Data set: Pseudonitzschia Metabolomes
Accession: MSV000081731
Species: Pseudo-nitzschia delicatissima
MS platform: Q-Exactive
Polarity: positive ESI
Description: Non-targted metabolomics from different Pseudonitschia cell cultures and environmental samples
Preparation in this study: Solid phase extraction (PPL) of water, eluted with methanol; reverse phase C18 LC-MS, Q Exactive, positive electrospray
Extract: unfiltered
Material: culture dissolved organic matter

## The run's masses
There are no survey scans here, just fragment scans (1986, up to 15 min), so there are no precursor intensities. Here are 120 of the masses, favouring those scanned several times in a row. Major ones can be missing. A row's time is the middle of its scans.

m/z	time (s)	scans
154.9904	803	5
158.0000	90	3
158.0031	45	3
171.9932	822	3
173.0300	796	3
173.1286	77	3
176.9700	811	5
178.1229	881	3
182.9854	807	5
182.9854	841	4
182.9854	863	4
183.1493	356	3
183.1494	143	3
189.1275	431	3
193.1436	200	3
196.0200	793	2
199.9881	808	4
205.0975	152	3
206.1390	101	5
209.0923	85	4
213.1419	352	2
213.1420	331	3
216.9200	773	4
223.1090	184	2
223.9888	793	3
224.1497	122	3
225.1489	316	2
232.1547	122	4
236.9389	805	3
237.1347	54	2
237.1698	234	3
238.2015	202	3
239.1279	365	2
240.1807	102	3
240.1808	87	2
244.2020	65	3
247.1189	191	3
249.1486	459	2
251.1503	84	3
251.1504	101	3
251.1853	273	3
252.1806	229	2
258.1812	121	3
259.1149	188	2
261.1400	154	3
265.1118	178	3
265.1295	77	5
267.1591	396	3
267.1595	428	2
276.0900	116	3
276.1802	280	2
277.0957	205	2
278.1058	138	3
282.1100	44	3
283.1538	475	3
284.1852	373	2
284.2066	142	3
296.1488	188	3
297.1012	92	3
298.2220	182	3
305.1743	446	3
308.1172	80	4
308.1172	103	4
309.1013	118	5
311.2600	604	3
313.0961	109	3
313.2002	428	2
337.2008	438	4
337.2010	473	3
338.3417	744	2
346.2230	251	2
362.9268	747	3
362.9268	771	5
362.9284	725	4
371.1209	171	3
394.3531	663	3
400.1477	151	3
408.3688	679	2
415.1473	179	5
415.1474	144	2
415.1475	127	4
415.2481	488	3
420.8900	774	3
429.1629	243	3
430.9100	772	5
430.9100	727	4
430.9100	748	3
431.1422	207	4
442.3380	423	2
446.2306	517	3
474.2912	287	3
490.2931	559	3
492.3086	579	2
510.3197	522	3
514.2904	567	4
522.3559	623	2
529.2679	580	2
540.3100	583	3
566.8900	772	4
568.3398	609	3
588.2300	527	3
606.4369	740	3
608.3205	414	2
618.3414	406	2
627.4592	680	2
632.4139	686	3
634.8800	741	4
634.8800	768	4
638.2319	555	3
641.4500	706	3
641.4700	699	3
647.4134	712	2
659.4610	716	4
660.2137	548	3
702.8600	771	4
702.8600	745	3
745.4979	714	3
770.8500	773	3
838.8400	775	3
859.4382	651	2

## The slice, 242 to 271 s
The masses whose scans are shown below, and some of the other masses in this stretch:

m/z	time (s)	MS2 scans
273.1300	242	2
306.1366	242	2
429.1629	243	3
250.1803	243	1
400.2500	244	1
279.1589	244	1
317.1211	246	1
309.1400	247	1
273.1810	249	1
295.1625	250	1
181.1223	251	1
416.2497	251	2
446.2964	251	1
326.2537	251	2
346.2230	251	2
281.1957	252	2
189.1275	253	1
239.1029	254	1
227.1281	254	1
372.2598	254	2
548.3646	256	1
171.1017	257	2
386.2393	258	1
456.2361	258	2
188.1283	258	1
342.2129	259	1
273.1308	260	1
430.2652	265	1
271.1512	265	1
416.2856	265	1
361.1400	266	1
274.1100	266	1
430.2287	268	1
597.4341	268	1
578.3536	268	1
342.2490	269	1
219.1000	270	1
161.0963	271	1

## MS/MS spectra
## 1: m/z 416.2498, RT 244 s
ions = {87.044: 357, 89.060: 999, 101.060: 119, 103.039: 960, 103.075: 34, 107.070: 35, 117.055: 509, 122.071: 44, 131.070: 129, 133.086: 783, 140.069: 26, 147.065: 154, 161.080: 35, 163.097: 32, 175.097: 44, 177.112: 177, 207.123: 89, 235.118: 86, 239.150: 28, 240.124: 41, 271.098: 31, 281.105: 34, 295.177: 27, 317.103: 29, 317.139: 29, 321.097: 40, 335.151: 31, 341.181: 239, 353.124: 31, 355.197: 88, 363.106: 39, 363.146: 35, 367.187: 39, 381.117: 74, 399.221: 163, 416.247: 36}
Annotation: Likely formula C17H34O10 ([M+NH4]+, ion C17H38NO10+). Confidence 0.91.
Chance of each structure for C17H34O10 [M+NH4]+:
0.37 COC(=O)COCCOCCOCCOCCOCCOCCOCCO
0.07 O=C(O)CCOCCOCCOCCOCCOCCOCCOCCO
0.56 something else

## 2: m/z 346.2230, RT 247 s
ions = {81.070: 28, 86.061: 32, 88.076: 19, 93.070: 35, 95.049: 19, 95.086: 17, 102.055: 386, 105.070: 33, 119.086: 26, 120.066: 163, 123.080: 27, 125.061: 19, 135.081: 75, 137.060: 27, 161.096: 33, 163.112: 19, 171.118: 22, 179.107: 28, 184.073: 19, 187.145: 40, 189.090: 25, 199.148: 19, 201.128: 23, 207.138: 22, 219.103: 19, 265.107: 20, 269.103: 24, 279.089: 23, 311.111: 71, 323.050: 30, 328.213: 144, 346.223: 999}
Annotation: Likely formula C17H31NO6 ([M+H]+, ion C17H32NO6+). Confidence 0.72.
Chance of each structure for C17H31NO6 [M+H]+:
0.10 CC(O)C(NC(=O)CCCCCCCCCCCC(=O)O)C(=O)O
0.90 something else

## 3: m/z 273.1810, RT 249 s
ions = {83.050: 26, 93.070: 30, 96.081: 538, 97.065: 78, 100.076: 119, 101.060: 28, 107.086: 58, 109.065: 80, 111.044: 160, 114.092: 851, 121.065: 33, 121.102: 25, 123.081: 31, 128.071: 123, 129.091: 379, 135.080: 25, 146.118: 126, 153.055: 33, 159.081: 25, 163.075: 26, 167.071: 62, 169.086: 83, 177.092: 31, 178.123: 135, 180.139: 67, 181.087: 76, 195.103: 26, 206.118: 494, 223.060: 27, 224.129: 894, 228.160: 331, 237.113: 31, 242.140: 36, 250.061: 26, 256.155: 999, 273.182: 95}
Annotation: Likely formula C13H24N2O4 ([M+H]+, ion C13H25N2O4+). Confidence 0.95. Likely class: Fatty Acyls.
Chance of each structure for C13H24N2O4 [M+H]+:
0.19 COC(=O)CCCCCNC(=O)CCCCC(N)=O (in silico)
0.81 something else

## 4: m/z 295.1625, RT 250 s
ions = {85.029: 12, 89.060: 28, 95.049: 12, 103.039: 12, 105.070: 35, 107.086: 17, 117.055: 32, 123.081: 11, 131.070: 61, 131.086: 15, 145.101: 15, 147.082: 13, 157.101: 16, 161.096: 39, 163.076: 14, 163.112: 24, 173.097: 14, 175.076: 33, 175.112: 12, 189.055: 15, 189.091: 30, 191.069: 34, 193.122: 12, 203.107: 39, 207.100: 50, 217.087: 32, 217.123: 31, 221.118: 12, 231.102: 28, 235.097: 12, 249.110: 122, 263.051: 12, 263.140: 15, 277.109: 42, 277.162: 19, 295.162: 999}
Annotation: Elutes with scan 3, and together they fit one molecule, C13H24N2O4, as [M+H]+ there and [M+Na]+ here. That would make the ion C13H24N2NaO4+.

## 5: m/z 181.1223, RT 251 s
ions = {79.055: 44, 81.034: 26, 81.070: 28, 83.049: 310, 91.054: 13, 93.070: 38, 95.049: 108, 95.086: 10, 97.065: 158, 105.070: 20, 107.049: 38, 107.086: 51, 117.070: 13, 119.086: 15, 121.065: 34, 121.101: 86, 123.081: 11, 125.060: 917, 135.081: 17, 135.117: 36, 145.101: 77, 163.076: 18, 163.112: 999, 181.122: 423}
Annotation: Likely formula C11H16O2 ([M+H]+, ion C11H17O2+). Confidence 0.96.
Chance of each structure for C11H16O2 [M+H]+:
0.10 3-methyl-1-(7-oxabicyclo[2.2.1]heptan-2-yl)but-2-en-1-one, CC(C)=CC(=O)C1CC2CCC1O2
0.06 2,2-dimethyl-5,6,7,8-tetrahydro-3H-chromen-4-one, CC1(C)CC(=O)C2=C(CCCC2)O1
0.03 CC(C)=CC(=O)CC1CCCC1=O (in silico)
0.81 something else

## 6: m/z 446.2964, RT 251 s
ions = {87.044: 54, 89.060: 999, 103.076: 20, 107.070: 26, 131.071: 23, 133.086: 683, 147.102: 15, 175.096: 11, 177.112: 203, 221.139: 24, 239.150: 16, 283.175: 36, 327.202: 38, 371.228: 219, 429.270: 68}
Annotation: Likely formula C19H40O10 ([M+NH4]+, ion C19H44NO10+). Confidence 0.99. Likely class: Organooxygen compounds.
Chance of each structure for C19H40O10 [M+NH4]+:
0.27 CC(O)COCCOCCOCCOCCOCCOCCOCCOCCO
0.09 CC(CO)OCCOCCOCCOCCOCCOCCOCCOCCO (in silico)
0.07 nonaethylene glycol monomethyl ether, COCCOCCOCCOCCOCCOCCOCCOCCOCCO
0.04 OCCCOCCOCCOCCOCCOCCOCCOCCOCCO (in silico)
0.53 something else

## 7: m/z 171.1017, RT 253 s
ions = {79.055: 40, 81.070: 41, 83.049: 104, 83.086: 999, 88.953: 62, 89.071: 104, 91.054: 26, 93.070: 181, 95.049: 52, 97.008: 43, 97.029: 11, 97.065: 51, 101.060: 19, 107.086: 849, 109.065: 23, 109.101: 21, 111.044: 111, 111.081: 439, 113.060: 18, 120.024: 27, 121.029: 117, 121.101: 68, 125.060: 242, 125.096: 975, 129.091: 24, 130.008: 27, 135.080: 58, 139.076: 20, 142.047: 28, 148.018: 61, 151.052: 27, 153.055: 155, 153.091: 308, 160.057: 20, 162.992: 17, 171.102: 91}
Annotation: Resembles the [M+H]+ spectrum of 3-phenyllactic acid (O=C(O)C(O)Cc1ccccc1, m/z 167.0703); the precursor differs by +H4. 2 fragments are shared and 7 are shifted. Ion C9H15O3+, neutral C9H14O3. The formula is firmer than the structure.

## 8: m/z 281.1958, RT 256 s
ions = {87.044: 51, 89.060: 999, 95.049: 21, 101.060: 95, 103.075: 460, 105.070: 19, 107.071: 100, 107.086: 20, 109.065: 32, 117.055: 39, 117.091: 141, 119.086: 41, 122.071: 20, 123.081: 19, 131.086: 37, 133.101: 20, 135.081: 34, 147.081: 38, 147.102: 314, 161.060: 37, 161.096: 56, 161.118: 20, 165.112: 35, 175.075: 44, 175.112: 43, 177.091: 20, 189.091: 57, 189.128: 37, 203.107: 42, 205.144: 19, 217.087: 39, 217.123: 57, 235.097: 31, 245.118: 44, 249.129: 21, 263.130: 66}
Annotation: Likely formula C13H28O6 ([M+H]+, ion C13H29O6+). Confidence 0.99. Likely class: Organooxygen compounds.

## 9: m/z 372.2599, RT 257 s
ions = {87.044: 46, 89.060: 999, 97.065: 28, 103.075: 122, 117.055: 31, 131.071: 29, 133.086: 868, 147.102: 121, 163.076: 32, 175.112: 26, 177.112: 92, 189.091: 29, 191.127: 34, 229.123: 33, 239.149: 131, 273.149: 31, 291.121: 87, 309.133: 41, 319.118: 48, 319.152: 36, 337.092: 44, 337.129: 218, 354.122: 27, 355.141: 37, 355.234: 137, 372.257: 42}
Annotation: Likely formula C16H34O8 ([M+NH4]+, ion C16H38NO8+). Confidence 0.98. Likely class: Organooxygen compounds.

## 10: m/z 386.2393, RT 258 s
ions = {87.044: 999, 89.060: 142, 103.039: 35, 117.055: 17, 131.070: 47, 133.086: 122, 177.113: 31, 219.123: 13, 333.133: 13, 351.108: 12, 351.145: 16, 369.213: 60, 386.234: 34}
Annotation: Likely formula C16H32O9 ([M+NH4]+, ion C16H36NO9+). Confidence 1.00.
Chance of each structure for C16H32O9 [M+NH4]+:
0.07 CC(=O)OCCOCCOCCOCCOCCOCCOCCO (in silico)
0.03 COC(=O)CCOCCOCCOCCOCCOCCOCCO
0.90 something else

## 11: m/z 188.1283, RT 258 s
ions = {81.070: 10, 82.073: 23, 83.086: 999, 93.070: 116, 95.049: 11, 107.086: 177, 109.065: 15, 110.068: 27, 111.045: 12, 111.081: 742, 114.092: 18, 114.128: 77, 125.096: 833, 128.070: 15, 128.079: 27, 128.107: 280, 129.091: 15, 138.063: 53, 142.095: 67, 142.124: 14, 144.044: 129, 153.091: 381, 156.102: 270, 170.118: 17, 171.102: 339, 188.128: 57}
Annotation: Appears at about the same time as scan 7, and together they fit one molecule, C9H14O3, as [M+H]+ there and [M+NH4]+ here. That would make the ion C9H18NO3+.

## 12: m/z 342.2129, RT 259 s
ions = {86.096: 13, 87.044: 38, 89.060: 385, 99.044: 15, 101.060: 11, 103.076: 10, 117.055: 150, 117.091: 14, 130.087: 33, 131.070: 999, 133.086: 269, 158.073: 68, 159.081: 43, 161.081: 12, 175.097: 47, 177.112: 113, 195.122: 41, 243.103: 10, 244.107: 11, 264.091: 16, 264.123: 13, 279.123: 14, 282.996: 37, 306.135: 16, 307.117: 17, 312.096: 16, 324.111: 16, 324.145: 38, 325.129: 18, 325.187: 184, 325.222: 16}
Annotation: Likely formula C14H28O8 ([M+NH4]+, ion C14H32NO8+). Confidence 0.99.
Chance of each structure for C14H28O8 [M+NH4]+:
0.08 COC(=O)CCOCCOCCOCCOCCOCCO
0.07 formylmethyl hexaethylene glycol, O=CCOCCOCCOCCOCCOCCOCCO
0.85 something else

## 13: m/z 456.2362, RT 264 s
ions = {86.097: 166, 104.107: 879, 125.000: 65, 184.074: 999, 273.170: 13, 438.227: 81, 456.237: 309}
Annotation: A weak lead: LPC 11:1;O2, C19H38NO9P, [M+H]+. Confidence 0.91.

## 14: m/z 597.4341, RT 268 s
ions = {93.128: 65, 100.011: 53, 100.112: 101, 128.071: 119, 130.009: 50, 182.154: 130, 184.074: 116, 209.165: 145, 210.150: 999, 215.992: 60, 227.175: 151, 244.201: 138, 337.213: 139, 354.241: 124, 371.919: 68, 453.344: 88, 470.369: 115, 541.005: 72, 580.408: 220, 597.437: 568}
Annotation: Likely formula C30H56N6O6 ([M+H]+, ion C30H57N6O6+). Confidence 0.90.
Chance of each structure for C30H56N6O6 [M+H]+:
0.14 NC(=O)CCCCC(=O)NCCCCCCNC(=O)CCCCC(=O)NCCCCCCNC(=O)CCCCC(N)=O (in silico)
0.86 something else

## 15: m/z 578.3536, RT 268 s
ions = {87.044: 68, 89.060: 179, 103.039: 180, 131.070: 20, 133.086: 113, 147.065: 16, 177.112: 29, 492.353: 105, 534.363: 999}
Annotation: Mass differences fit CO2 to 534.363, C3H2O3 to 492.353. Likely formula C27H49N5O7 ([M+Na]+, ion C27H49N5NaO7+). This ion alone may not settle the call. Confidence 0.77.

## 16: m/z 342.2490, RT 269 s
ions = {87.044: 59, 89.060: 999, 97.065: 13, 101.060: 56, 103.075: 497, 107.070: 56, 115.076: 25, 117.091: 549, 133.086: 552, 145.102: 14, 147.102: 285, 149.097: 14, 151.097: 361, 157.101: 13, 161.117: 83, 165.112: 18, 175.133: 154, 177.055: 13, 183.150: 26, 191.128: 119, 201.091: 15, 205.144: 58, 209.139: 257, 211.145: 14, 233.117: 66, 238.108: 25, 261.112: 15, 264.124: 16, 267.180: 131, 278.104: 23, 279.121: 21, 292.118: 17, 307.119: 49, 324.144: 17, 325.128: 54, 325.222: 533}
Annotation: Likely formula C15H32O7 ([M+NH4]+, ion C15H36NO7+). Confidence 0.92. Likely class: Organooxygen compounds.

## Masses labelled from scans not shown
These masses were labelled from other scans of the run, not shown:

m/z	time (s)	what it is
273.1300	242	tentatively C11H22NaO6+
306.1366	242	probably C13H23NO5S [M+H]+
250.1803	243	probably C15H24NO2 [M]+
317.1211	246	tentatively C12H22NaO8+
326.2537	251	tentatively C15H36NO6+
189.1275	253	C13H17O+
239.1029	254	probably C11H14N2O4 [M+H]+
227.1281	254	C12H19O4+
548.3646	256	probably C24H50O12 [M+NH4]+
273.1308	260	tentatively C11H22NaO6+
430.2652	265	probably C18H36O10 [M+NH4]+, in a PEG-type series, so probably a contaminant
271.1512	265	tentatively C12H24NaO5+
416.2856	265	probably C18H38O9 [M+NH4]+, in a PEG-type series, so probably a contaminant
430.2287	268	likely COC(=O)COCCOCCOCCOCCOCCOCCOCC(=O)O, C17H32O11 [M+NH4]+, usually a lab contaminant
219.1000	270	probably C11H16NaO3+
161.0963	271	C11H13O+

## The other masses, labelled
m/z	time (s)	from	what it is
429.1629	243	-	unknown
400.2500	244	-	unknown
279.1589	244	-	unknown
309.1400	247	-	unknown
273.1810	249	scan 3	probably C13H24N2O4 [M+H]+
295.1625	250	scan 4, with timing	probably [M+Na]+ of the molecule that gives 273.1810 (C13H24N2O4)
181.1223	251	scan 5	probably C11H16O2 [M+H]+
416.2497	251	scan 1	probably C17H34O10 [M+NH4]+
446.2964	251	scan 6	probably C19H40O10 [M+NH4]+, in a PEG-type series, so probably a contaminant
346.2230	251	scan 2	probably C17H31NO6 [M+H]+
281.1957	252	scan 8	probably C13H28O6 [M+H]+
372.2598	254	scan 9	probably C16H34O8 [M+NH4]+, in a PEG-type series, so probably a contaminant
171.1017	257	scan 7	probably C9H14O3 [M+H]+
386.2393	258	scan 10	probably C16H32O9 [M+NH4]+, in a PEG-type series, so probably a contaminant
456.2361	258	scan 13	tentatively LPC 11:1;O2, C19H38NO9P [M+H]+
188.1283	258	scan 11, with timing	probably [M+NH4]+ of the molecule that gives 171.1017 (C9H14O3)
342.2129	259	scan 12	probably C14H28O8 [M+NH4]+, in a PEG-type series, so probably a contaminant
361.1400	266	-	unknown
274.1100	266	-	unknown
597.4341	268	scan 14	probably C30H56N6O6 [M+H]+
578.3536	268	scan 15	probably C27H49N5O7 [M+Na]+
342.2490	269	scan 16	probably C15H32O7 [M+NH4]+, in a PEG-type series, so probably a contaminant

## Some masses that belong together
- At 249 s, 2 masses probably come from one molecule, C13H24N2O4: 273.1810 [M+H]+ and 295.1625 [M+Na]+.
- At 257 s, 2 masses probably come from one molecule, C9H14O3: 171.1017 [M+H]+ and 188.1283 [M+NH4]+.